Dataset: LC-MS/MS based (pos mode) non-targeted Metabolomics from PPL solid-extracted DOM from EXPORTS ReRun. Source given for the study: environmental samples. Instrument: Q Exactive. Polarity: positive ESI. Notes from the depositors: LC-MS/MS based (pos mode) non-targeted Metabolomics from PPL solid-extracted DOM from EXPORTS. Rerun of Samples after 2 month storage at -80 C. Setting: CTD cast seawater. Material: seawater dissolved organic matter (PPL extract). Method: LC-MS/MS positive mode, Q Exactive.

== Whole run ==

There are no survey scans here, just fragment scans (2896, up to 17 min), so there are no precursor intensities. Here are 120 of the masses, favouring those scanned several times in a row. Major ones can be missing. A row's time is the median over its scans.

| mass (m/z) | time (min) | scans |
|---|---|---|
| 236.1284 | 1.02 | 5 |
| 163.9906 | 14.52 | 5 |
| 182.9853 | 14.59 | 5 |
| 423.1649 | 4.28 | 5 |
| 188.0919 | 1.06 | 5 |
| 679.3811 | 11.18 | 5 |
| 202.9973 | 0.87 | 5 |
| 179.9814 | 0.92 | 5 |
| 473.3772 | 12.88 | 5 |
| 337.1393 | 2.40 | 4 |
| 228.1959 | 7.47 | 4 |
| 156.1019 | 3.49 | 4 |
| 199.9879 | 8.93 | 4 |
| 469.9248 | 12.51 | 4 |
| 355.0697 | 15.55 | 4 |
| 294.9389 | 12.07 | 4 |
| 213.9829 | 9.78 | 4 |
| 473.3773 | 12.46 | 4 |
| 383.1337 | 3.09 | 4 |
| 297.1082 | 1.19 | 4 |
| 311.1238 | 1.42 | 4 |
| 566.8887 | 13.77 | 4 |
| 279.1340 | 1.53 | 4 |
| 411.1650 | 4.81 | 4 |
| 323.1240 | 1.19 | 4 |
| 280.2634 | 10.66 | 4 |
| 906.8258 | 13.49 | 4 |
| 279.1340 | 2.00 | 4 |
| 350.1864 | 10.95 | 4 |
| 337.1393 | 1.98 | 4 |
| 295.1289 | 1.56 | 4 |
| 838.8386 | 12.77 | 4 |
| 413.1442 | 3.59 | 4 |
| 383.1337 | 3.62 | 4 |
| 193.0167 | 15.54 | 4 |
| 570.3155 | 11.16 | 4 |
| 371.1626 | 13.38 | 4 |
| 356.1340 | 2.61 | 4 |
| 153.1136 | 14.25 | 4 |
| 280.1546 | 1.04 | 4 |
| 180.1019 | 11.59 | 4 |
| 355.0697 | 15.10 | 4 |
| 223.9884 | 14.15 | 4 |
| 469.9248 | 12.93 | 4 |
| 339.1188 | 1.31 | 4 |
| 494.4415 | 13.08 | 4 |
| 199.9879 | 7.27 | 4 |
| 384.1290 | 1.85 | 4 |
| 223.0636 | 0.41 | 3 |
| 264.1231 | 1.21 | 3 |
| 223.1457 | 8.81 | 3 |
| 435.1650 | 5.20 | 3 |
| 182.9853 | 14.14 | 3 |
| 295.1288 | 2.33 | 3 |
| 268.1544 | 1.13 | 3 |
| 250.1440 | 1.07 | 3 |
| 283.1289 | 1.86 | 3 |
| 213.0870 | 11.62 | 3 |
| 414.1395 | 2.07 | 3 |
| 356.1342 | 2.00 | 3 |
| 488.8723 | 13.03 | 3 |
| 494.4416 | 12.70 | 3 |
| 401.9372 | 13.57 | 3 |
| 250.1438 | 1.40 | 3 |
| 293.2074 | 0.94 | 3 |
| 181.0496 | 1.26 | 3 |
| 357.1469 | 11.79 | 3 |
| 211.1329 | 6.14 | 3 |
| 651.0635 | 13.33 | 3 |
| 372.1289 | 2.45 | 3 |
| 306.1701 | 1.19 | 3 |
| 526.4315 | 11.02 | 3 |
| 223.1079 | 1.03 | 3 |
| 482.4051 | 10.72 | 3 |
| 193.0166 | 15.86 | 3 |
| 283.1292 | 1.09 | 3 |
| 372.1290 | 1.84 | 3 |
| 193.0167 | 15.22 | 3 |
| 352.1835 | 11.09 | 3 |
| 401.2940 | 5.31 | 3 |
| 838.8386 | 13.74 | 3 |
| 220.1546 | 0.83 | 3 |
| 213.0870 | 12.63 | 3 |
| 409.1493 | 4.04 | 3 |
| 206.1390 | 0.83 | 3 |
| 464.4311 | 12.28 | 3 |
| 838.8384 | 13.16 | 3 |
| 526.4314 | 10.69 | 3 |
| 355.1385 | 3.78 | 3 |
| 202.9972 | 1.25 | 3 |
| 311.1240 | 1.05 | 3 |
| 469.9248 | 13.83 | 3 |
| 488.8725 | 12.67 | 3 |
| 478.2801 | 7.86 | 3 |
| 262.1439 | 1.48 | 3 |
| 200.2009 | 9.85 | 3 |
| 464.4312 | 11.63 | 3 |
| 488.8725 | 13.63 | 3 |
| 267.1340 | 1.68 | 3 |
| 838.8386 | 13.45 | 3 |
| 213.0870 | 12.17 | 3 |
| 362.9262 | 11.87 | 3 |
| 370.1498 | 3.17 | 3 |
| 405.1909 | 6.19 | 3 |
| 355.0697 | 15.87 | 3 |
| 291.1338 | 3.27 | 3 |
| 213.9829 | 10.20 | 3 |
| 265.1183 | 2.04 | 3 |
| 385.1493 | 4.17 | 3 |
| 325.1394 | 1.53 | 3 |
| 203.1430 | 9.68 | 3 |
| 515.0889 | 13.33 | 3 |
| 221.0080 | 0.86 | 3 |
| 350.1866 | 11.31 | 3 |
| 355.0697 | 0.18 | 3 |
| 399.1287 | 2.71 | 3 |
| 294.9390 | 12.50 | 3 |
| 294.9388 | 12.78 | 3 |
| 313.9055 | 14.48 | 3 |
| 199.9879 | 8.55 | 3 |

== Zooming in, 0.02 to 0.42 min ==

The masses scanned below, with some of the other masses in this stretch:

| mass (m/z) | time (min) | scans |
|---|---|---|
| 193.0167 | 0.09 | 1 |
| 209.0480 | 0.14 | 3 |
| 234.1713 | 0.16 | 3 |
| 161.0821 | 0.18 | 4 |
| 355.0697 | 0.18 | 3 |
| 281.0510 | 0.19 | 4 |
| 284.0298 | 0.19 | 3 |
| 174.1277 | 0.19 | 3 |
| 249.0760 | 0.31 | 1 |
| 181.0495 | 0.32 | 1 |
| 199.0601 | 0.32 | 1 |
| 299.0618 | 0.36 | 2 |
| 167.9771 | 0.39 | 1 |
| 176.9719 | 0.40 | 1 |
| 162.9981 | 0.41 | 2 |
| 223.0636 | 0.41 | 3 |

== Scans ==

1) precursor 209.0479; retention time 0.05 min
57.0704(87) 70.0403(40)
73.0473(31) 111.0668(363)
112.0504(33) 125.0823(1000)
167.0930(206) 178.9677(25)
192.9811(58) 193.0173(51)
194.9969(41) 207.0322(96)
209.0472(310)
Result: Likely siloxane background ion. This scan alone may not settle the call. (p = 0.93)

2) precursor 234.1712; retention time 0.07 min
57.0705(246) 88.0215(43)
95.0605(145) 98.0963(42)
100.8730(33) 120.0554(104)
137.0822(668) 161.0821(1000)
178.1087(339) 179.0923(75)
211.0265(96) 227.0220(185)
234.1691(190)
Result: Likely formula C12H19N5 ([M+H]+, ion C12H20N5+). (p = 0.75).
Peak formulas, by exact mass: 178.1087 = C8H12N5+ (C4H8 lost) | 161.0821 = C8H9N4+ (C4H11N lost) | 137.0822 = C6H9N4+ (C6H11N lost) | 120.0554 = C6H6N3+ (C6H14N2 lost) | 98.0963 = C6H12N+ (C6H8N4 lost) | 95.0605 = C5H7N2+ (C7H13N3 lost) | 57.0705 = C4H9+ (C8H11N5 lost)

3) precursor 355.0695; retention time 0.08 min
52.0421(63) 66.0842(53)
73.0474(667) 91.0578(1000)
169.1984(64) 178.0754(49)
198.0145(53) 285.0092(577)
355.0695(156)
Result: Likely siloxane background ion. (p = 0.95)

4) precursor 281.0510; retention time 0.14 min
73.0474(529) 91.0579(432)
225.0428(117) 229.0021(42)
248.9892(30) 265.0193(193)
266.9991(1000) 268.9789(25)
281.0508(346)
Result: Likely siloxane background ion. (p = 0.95)

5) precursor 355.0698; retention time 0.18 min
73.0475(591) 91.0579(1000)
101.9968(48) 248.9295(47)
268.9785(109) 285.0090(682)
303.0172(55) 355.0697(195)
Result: Likely siloxane background ion. (p = 0.95)

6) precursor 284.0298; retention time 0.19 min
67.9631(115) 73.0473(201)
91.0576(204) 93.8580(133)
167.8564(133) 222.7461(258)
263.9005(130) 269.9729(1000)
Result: Likely inorganic or metal-containing ion. This scan alone may not settle the call. (p = 0.78)

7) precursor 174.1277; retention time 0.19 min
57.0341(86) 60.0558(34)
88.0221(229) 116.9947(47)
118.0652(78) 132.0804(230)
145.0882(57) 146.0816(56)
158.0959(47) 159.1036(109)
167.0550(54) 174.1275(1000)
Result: The ion is C12H16N+. This scan alone may not settle the call.

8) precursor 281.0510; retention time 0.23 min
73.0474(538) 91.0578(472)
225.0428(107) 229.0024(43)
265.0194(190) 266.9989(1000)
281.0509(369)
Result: Likely siloxane background ion. (p = 0.95)

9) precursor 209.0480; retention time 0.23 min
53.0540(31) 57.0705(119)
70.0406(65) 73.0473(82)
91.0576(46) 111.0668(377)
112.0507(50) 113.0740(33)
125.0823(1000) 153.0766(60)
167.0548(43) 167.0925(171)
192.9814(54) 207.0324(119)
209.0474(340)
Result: Likely siloxane background ion. This scan alone may not settle the call. (p = 0.93)

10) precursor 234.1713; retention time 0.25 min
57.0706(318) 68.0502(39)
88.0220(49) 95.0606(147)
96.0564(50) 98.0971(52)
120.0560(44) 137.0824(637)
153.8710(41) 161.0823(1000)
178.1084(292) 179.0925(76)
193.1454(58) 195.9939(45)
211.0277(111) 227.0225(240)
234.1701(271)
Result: Likely formula C12H19N5 ([M+H]+, ion C12H20N5+). (p = 0.75).
Peak formulas, by exact mass: 234.1701 = C12H20N5+ precursor | 193.1454 = C10H17N4+ (C2H3N lost) | 178.1084 = C8H12N5+ (C4H8 lost) | 161.0823 = C8H9N4+ (C4H11N lost) | 137.0824 = C6H9N4+ (C6H11N lost) | 120.0560 = C6H6N3+ (C6H14N2 lost) | 98.0971 = C6H12N+ (C6H8N4 lost) | 96.0564 = C4H6N3+ (C8H14N2 lost) | 95.0606 = C5H7N2+ (C7H13N3 lost) | 57.0706 = C4H9+ (C8H11N5 lost)

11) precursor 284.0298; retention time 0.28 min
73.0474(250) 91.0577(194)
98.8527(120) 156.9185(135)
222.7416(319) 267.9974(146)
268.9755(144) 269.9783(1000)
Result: Likely inorganic or metal-containing ion. This scan alone may not settle the call. (p = 0.78)

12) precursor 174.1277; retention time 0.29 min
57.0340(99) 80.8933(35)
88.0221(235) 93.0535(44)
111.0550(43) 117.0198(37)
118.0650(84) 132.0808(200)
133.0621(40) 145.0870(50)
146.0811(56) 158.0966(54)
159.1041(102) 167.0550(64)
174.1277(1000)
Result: The ion is C12H16N+.

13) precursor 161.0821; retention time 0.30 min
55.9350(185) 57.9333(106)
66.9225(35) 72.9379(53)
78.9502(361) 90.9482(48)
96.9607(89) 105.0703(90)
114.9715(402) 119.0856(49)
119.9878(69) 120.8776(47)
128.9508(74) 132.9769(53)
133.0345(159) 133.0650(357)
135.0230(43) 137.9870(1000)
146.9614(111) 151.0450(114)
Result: The ion is C8H9N4+. This scan alone may not settle the call. Much of the strong signal is not assigned to this ion.

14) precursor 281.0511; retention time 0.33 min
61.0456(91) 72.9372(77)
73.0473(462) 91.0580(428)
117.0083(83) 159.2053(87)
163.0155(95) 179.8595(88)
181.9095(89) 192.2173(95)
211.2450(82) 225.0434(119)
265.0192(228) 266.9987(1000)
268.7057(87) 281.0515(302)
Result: Likely siloxane background ion. (p = 0.95)

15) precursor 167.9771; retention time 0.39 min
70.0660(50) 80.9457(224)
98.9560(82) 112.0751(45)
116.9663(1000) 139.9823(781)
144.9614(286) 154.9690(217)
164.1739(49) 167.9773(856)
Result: Likely inorganic or metal-containing ion. (p = 0.80)

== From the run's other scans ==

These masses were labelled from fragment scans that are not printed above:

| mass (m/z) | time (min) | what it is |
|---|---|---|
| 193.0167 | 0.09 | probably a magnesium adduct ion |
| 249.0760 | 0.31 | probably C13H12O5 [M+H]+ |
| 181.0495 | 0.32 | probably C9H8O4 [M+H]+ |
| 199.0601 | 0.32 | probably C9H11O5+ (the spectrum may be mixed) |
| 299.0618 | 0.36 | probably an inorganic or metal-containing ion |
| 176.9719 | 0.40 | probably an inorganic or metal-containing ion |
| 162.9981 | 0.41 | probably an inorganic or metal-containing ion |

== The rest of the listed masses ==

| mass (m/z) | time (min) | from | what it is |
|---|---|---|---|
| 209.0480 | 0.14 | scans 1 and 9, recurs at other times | probably a siloxane background ion (perhaps background, or a peak's tail) |
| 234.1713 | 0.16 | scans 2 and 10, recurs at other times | probably C12H19N5 [M+H]+ (perhaps background, or a peak's tail) |
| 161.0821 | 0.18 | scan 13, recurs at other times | probably C8H9N4+ (the spectrum may be mixed) (perhaps background, or a peak's tail) |
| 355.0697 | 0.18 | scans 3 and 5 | probably a siloxane background ion |
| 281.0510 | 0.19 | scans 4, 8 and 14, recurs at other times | probably a siloxane background ion (perhaps background, or a peak's tail) |
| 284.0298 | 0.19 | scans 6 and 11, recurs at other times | probably an inorganic or metal-containing ion (perhaps background, or a peak's tail) |
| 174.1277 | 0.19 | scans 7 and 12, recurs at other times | probably C12H16N+ (perhaps background, or a peak's tail) |
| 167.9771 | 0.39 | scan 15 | probably an inorganic or metal-containing ion |
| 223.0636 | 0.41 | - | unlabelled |